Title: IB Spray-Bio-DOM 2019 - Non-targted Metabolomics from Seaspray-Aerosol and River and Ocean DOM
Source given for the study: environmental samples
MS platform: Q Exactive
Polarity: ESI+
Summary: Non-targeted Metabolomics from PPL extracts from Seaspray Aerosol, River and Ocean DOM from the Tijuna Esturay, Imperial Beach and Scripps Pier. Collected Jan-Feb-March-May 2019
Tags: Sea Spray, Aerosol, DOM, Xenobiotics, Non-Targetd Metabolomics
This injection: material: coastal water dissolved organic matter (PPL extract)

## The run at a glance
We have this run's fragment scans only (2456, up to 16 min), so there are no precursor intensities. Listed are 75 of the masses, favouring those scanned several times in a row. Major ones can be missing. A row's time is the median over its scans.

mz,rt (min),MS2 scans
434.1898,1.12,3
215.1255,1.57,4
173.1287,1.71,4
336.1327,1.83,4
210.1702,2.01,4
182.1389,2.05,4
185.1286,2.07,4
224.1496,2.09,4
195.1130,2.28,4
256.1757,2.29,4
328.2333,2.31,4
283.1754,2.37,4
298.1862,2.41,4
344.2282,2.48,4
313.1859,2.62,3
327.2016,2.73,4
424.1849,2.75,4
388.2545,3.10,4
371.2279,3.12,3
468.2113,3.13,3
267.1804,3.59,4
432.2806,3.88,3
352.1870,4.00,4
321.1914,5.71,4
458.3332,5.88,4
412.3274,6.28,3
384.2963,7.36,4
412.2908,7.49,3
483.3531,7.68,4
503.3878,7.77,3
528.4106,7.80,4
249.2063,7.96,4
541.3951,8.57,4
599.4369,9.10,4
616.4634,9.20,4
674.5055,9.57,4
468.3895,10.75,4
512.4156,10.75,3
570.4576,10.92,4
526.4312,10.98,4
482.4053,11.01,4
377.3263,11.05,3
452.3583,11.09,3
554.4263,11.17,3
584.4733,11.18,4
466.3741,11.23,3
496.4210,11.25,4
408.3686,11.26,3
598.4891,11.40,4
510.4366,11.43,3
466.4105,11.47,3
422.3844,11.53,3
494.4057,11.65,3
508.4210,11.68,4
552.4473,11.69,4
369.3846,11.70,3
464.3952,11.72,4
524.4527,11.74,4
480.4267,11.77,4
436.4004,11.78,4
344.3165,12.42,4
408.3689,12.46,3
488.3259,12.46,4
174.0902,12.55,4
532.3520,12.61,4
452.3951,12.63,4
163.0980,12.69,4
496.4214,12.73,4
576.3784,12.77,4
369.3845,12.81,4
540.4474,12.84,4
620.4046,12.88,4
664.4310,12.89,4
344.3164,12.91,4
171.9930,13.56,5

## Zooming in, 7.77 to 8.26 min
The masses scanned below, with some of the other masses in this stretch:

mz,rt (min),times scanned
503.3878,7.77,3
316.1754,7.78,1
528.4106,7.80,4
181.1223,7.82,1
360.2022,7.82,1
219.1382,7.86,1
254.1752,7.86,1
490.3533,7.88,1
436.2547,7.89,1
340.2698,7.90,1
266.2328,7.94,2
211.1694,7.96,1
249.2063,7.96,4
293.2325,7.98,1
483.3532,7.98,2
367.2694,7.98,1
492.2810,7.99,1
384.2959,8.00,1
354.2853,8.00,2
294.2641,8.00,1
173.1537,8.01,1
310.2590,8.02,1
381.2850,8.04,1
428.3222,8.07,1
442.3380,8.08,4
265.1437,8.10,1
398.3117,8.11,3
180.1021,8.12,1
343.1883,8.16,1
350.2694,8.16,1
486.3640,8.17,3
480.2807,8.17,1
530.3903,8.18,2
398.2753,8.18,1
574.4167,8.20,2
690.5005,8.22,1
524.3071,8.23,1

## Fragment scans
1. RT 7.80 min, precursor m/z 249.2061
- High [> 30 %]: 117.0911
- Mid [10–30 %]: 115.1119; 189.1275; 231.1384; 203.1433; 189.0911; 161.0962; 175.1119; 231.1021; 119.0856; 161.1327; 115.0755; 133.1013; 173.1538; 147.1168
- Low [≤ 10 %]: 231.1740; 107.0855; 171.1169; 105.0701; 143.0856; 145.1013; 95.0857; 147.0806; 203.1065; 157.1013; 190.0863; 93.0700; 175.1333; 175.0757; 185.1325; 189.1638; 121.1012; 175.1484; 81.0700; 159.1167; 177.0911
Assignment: Likely formula C13H28O4 ([M+H]+, ion C13H29O4+). Estimated probability 0.95.
Peaks:
  81.0700 = C6H9+
  93.0700 = C7H9+
  95.0857 = C7H11+
  105.0701 = C8H9+
  107.0855 = C8H11+
  115.0755 = C6H11O2+
  115.1119 = C7H15O+ (loss of C6H14O3)
  117.0911 = C6H13O2+ (loss of C7H16O2)
  119.0856 = C9H11+
  121.1012 = C9H13+
  147.1168 = C11H15+
  161.1327 = C12H17+
  173.1538 = C10H21O2+ (loss of C3H8O2)
  175.1333 = C9H19O3+ (loss of C4H10O)

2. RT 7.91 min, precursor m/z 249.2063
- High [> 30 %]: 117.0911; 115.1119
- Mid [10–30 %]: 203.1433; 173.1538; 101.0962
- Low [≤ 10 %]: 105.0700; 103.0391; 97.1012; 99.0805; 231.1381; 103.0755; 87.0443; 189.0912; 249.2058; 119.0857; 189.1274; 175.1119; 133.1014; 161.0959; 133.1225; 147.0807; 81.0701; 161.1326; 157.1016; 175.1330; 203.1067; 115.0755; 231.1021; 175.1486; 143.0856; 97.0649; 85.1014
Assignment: Likely formula C13H28O4 ([M+H]+, ion C13H29O4+). Estimated probability 0.96. Likely class: Organooxygen compounds.
Peaks:
  81.0701 = C6H9+
  87.0443 = C4H7O2+
  97.1012 = C7H13+
  99.0805 = C6H11O+
  101.0962 = C6H13O+ (loss of C7H16O3)
  103.0391 = C4H7O3+
  103.0755 = C5H11O2+ (loss of C8H18O2)
  105.0700 = C8H9+
  115.1119 = C7H15O+ (loss of C6H14O3)
  117.0911 = C6H13O2+ (loss of C7H16O2)
  119.0857 = C9H11+
  133.1225 = C7H17O2+ (loss of C6H12O2)
  161.1326 = C12H17+
  173.1538 = C10H21O2+ (loss of C3H8O2)
  249.2058 = precursor

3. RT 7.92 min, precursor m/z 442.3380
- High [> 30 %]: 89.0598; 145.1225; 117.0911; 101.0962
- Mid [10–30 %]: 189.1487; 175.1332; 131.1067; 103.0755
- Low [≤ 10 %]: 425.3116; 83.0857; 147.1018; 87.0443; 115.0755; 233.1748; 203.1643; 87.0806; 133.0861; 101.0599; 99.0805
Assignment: Likely formula C21H44O8 ([M+NH4]+, ion C21H48NO8+). Estimated probability 0.98. Likely class: Organooxygen compounds.
Peaks:
  83.0857 = C6H11+
  87.0443 = C4H7O2+
  87.0806 = C5H11O+
  89.0598 = C4H9O2+
  99.0805 = C6H11O+
  101.0599 = C5H9O2+
  101.0962 = C6H13O+
  103.0755 = C5H11O2+
  115.0755 = C6H11O2+
  117.0911 = C6H13O2+
  131.1067 = C7H15O2+
  145.1225 = C8H17O2+
  147.1018 = C7H15O3+
  175.1332 = C9H19O3+
  189.1487 = C10H21O3+
  203.1643 = C11H23O3+
  233.1748 = C12H25O4+
  425.3116 = C21H45O8+ (loss of NH3)
Ranked candidates for C21H44O8 [M+NH4]+:
  CCCCOCCOCCOCCOCCOCCOCCOCCOC(C)C, p=0.14
  CCCCOCCOCCOCCOCCOCCOCCOCCOCCC (in silico), p=0.08
  not listed, p=0.78

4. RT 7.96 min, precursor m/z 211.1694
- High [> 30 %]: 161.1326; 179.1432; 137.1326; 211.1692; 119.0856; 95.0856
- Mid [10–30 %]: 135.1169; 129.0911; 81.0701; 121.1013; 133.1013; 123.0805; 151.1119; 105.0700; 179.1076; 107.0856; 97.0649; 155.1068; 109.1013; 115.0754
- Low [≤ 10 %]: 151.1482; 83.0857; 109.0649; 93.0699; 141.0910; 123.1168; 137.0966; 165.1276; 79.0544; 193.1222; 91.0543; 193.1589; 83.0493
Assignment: A weak lead: FA 12:2 methyl ester, C13H22O2, [M+H]+. Estimated probability 0.53.
Peaks:
  81.0701 = C6H9+ (loss of C7H14O2)
  83.0857 = C6H11+ (loss of C7H12O2)
  93.0699 = C7H9+ (loss of C6H14O2)
  95.0856 = C7H11+ (loss of C6H12O2)
  97.0649 = C6H9O+ (loss of C7H14O)
  105.0700 = C8H9+
  107.0856 = C8H11+ (loss of C5H12O2)
  109.0649 = C7H9O+ (loss of C6H14O)
  109.1013 = C8H13+ (loss of C5H10O2)
  115.0754 = C6H11O2+ (loss of C7H12)
  121.1013 = C9H13+ (loss of C4H10O2)
  123.0805 = C8H11O+ (loss of C5H12O)
  123.1168 = C9H15+ (loss of C4H8O2)
  129.0911 = C7H13O2+ (loss of C6H10)
  135.1169 = C10H15+ (loss of C3H8O2)
  137.0966 = C9H13O+ (loss of C4H10O)
  137.1326 = C10H17+ (loss of C3H6O2)
  141.0910 = C8H13O2+ (loss of C5H10)
  151.1119 = C10H15O+ (loss of C3H8O)
  151.1482 = C11H19+ (loss of C2H4O2)
  155.1068 = C9H15O2+ (loss of C4H8)
  161.1326 = C12H17+
  165.1276 = C11H17O+ (loss of C2H6O)
  179.1432 = C12H19O+ (loss of CH4O)
  211.1692 = precursor

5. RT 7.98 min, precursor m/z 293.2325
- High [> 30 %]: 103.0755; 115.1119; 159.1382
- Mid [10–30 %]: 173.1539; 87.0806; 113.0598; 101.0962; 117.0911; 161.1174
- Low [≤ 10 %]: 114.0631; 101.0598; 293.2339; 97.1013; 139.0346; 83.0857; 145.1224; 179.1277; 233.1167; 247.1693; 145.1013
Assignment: Likely formula C15H32O5 ([M+H]+, ion C15H33O5+). Estimated probability 0.98.
Peaks:
  87.0806 = C5H11O+
  97.1013 = C7H13+
  101.0598 = C5H9O2+
  101.0962 = C6H13O+ (loss of C9H20O4)
  103.0755 = C5H11O2+ (loss of C10H22O3)
  113.0598 = C6H9O2+
  115.1119 = C7H15O+ (loss of C8H18O4)
  117.0911 = C6H13O2+ (loss of C9H20O3)
  159.1382 = C9H19O2+ (loss of C6H14O3)
  161.1174 = C8H17O3+ (loss of C7H16O2)
  173.1539 = C10H21O2+ (loss of C5H12O3)
  293.2339 = precursor

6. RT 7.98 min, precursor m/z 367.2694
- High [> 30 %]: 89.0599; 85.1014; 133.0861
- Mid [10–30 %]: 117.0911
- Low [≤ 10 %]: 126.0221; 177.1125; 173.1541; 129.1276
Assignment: Likely formula C18H38O7 ([M+H]+, ion C18H39O7+). Estimated probability 0.97.
Peaks:
  85.1014 = C6H13+
  89.0599 = C4H9O2+
  117.0911 = C6H13O2+
  129.1276 = C8H17O+
  173.1541 = C10H21O2+ (loss of C8H18O5)
  177.1125 = C8H17O4+ (loss of C10H22O3)
Ranked candidates for C18H38O7 [M+H]+:
  CCC(C)CCOCCOCCOCCOCCOCCOCCO, p=0.09
  CCCCCCOCCOCCOCCOCCOCCOCCO, p=0.08
  not listed, p=0.83

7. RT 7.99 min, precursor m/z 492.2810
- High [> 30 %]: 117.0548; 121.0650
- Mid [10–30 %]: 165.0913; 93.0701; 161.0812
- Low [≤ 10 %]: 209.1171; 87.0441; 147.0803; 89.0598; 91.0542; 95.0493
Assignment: [M+NH4]+ of C23H38O10; best candidate, uncertain: COC(=O)COCCOCCOCCOCCOCCOCCOCCOc1ccccc1. Estimated probability 0.63. Likely class: Phenol ethers.
Peaks:
  87.0441 = C4H7O2+
  89.0598 = C4H9O2+
  93.0701 = C7H9+
  117.0548 = C5H9O3+
  121.0650 = C8H9O+
  147.0803 = C10H11O+
  161.0812 = C7H13O4+
  165.0913 = C10H13O2+
  209.1171 = C12H17O3+
Ranked candidates for C23H38O10 [M+NH4]+:
  COC(=O)COCCOCCOCCOCCOCCOCCOCCOc1ccccc1, p=0.63
  O=C(O)CCOCCOCCOCCOCCOCCOCCOCCOc1ccccc1, p=0.04
  not listed, p=0.33

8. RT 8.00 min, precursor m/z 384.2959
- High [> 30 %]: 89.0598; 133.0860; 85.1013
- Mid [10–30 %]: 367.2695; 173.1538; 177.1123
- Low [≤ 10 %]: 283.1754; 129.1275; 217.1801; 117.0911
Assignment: Likely formula C18H38O7 ([M+NH4]+, ion C18H42NO7+). Estimated probability 0.97. Likely class: Organooxygen compounds.
Peaks:
  85.1013 = C6H13+
  89.0598 = C4H9O2+
  117.0911 = C6H13O2+
  129.1275 = C8H17O+
  173.1538 = C10H21O2+
  177.1123 = C8H17O4+
  283.1754 = C12H27O7+ (loss of C6H15N)
  367.2695 = C18H39O7+ (loss of NH3)
Ranked candidates for C18H38O7 [M+NH4]+:
  CCCCCCOCCOCCOCCOCCOCCOCCO, p=0.16
  CCC(C)CCOCCOCCOCCOCCOCCOCCO, p=0.10
  CC(C)CCCOCCOCCOCCOCCOCCOCCO (in silico), p=0.04
  not listed, p=0.70

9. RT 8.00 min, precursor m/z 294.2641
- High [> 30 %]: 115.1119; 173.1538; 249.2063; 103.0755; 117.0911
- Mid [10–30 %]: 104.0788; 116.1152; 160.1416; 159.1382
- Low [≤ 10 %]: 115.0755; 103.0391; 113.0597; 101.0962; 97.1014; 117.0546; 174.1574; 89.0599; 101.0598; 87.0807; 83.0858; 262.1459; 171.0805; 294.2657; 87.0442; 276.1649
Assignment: Likely formula C15H32O4 ([M+NH4]+, ion C15H36NO4+). Estimated probability 0.88. Likely class: Organooxygen compounds.
Peaks:
  83.0858 = C6H11+
  87.0807 = C5H11O+
  97.1014 = C7H13+
  101.0598 = C5H9O2+
  101.0962 = C6H13O+
  103.0391 = C4H7O3+
  103.0755 = C5H11O2+
  113.0597 = C6H9O2+
  115.0755 = C6H11O2+
  115.1119 = C7H15O+
  117.0546 = C5H9O3+
  117.0911 = C6H13O2+
  159.1382 = C9H19O2+
  249.2063 = C13H29O4+ (loss of C2H7N)
  294.2657 = precursor

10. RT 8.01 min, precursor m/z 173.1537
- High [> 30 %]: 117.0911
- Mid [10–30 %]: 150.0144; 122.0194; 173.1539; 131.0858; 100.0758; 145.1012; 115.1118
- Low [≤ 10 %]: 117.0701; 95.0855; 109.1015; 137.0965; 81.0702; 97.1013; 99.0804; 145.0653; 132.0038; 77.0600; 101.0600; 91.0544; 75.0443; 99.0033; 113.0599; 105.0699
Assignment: Likely formula C10H20O2 ([M+H]+, ion C10H21O2+). Estimated probability 0.95.
Peaks:
  77.0600 = C3H9O2+ (loss of C7H12)
  81.0702 = C6H9+
  95.0855 = C7H11+
  97.1013 = C7H13+ (loss of C3H8O2)
  99.0804 = C6H11O+ (loss of C4H10O)
  109.1015 = C8H13+
  115.1118 = C7H15O+ (loss of C3H6O)
  117.0911 = C6H13O2+ (loss of C4H8)
  173.1539 = precursor

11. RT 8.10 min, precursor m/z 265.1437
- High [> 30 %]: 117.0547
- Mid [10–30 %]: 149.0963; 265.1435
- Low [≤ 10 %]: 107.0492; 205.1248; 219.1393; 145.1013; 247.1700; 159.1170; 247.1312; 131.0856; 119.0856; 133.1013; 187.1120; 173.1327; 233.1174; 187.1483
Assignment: Composition C15H21O4+; not identified further. A better scan would help confirm this. Estimated probability 0.94.
Peaks:
  107.0492 = C7H7O+ (loss of C8H14O3)
  117.0547 = C5H9O3+ (loss of C10H12O)
  145.1013 = C11H13+ (loss of C4H8O4)
  149.0963 = C10H13O+ (loss of C5H8O3)
  159.1170 = C12H15+ (loss of C3H6O4)
  265.1435 = precursor

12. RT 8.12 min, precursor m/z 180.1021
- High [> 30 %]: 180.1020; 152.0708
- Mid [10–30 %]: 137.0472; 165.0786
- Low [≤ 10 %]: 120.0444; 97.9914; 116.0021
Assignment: [M+H]+ of C10H13NO2; best candidate, uncertain: ethyl 4-(methylamino)benzoate, CCOC(=O)c1ccc(NC)cc1. Estimated probability 0.54. Likely class: Benzene and substituted derivatives.
Peaks:
  120.0444 = C7H6NO+ (loss of C3H8O)
  137.0472 = C7H7NO2+•
  152.0708 = C8H10NO2+ (loss of C2H4)
  165.0786 = C9H11NO2+•
  180.1020 = precursor
Ranked candidates for C10H13NO2 [M+H]+:
  ethyl 4-(methylamino)benzoate, CCOC(=O)c1ccc(NC)cc1, p=0.54
  not listed, p=0.46

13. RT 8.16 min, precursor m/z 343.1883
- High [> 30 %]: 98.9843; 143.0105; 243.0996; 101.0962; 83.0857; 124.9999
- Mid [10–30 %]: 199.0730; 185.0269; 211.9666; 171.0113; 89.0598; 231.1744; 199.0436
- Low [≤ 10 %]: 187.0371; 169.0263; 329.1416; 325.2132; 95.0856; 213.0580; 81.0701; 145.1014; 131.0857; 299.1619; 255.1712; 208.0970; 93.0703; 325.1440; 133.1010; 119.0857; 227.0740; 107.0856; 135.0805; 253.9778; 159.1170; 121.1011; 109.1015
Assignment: [M+H]+ of C14H31O7P; best candidate, uncertain: bis(2-butoxyethyl) 2-hydroxyethyl phosphate, CCCCOCCOP(=O)(OCCO)OCCOCCCC. Estimated probability 0.61. Likely class: Organic phosphoric acids and derivatives.
Peaks:
  81.0701 = C6H9+
  83.0857 = C6H11+
  89.0598 = C4H9O2+
  93.0703 = C7H9+
  95.0856 = C7H11+
  98.9843 = H4O4P+
  101.0962 = C6H13O+
  124.9999 = C2H6O4P+
  131.0857 = C10H11+
  143.0105 = C2H8O5P+
  145.1014 = C11H13+
  169.0263 = C4H10O5P+ (loss of C10H22O2)
  187.0371 = C4H12O6P+ (loss of C10H20O)
  199.0730 = C6H16O5P+ (loss of C8H16O2)
  243.0996 = C8H20O6P+ (loss of C6H12O)
  299.1619 = C12H28O6P+ (loss of C2H4O)
Ranked candidates for C14H31O7P [M+H]+:
  bis(2-butoxyethyl) 2-hydroxyethyl phosphate, CCCCOCCOP(=O)(OCCO)OCCOCCCC, p=0.61
  CCCCOCCOCCOP(=O)(O)OCCOCCCC (in silico), p=0.05
  not listed, p=0.34

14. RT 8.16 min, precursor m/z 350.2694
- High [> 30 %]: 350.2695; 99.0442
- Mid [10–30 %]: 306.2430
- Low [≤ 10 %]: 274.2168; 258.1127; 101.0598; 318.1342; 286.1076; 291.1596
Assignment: Tentative composition C21H36NO3+. Estimated probability 0.88.
Peaks:
  99.0442 = C5H7O2+
  101.0598 = C5H9O2+
  274.2168 = C18H28NO+ (loss of C3H8O2)
  306.2430 = C19H32NO2+ (loss of C2H4O)
  350.2695 = precursor

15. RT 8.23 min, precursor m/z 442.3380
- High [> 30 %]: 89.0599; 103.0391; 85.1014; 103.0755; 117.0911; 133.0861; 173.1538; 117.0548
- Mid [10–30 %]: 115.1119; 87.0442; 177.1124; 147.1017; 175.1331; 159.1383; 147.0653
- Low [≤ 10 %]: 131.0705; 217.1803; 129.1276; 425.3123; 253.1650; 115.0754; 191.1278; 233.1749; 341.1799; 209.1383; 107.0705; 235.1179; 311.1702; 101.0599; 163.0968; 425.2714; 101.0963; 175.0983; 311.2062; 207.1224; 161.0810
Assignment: Likely formula C21H44O8 ([M+NH4]+, ion C21H48NO8+). A better scan would help confirm this. Estimated probability 0.89.
Peaks:
  85.1014 = C6H13+
  87.0442 = C4H7O2+
  89.0599 = C4H9O2+
  103.0391 = C4H7O3+
  103.0755 = C5H11O2+
  115.0754 = C6H11O2+
  115.1119 = C7H15O+
  117.0548 = C5H9O3+
  117.0911 = C6H13O2+
  129.1276 = C8H17O+
  131.0705 = C6H11O3+
  147.0653 = C6H11O4+
  147.1017 = C7H15O3+
  159.1383 = C9H19O2+
  173.1538 = C10H21O2+
  175.1331 = C9H19O3+
  177.1124 = C8H17O4+
  191.1278 = C9H19O4+
  209.1383 = C9H21O5+
  217.1803 = C12H25O3+
  233.1749 = C12H25O4+
  253.1650 = C11H25O6+ (loss of C10H23NO2)
  425.3123 = C21H45O8+ (loss of NH3)

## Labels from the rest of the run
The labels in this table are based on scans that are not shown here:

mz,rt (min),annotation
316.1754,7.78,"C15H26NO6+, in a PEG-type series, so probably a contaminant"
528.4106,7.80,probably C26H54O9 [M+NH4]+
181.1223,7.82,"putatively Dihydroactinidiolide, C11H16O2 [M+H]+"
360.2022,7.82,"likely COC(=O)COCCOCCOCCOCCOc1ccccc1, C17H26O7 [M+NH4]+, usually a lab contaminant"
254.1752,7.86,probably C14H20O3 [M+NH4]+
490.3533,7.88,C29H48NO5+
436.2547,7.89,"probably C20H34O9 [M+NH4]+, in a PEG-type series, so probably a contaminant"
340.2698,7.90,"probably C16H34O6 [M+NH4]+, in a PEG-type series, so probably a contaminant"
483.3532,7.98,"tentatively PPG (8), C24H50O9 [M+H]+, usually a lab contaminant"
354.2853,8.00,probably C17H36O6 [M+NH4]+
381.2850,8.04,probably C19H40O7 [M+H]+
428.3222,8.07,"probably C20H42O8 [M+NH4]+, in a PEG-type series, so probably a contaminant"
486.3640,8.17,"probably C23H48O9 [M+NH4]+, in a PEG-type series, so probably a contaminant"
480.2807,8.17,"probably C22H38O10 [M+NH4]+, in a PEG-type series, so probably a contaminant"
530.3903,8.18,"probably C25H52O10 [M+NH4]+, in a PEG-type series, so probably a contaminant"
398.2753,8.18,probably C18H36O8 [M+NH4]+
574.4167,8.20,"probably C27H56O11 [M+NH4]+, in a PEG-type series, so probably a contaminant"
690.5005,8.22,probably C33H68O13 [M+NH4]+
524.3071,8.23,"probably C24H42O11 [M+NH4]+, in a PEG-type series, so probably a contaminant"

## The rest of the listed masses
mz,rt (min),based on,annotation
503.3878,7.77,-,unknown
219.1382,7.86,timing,probably [M+H-H2O]+ of the molecule that gives 254.1752 (C14H20O3)
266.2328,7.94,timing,probably [M+NH4]+ of the molecule that gives 249.2063 (C13H28O4)
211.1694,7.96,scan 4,"tentatively FA 12:2 methyl ester, C13H22O2 [M+H]+"
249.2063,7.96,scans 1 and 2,probably C13H28O4 [M+H]+
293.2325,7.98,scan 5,probably C15H32O5 [M+H]+
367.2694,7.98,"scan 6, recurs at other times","probably C18H38O7 [M+H]+ (perhaps background, or a peak's tail)"
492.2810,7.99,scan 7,"tentatively COC(=O)COCCOCCOCCOCCOCCOCCOCCOc1ccccc1, C23H38O10 [M+NH4]+, usually a lab contaminant"
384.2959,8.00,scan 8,"probably C18H38O7 [M+NH4]+, in a PEG-type series, so probably a contaminant"
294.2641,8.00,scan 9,probably C15H32O4 [M+NH4]+
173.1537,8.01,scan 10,probably C10H20O2 [M+H]+
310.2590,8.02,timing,probably [M+NH4]+ of the molecule that gives 293.2325 (C15H32O5)
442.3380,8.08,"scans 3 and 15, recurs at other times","probably C21H44O8 [M+NH4]+ (perhaps background, or a peak's tail)"
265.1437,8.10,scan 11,probably C15H21O4+
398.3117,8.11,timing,probably [M+NH4]+ of the molecule that gives 381.2850 (C19H40O7)
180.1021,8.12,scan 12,"tentatively ethyl 4-(methylamino)benzoate, C10H13NO2 [M+H]+"
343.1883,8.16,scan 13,"tentatively bis(2-butoxyethyl) 2-hydroxyethyl phosphate, C14H31O7P [M+H]+, usually a lab contaminant"
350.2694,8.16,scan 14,tentatively C21H36NO3+

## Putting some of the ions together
- At 7.86 min, 2 masses probably come from one molecule, C14H20O3: 254.1752 [M+NH4]+ and 219.1382 [M+H-H2O]+.
- At 7.96 min, 2 masses probably come from one molecule, C13H28O4: 249.2063 [M+H]+ and 266.2328 [M+NH4]+.
- At 7.98 min, 2 masses probably come from one molecule, C15H32O5: 293.2325 [M+H]+ and 310.2590 [M+NH4]+.
- At 8.04 min, 2 masses probably come from one molecule, C19H40O7: 381.2850 [M+H]+ and 398.3117 [M+NH4]+.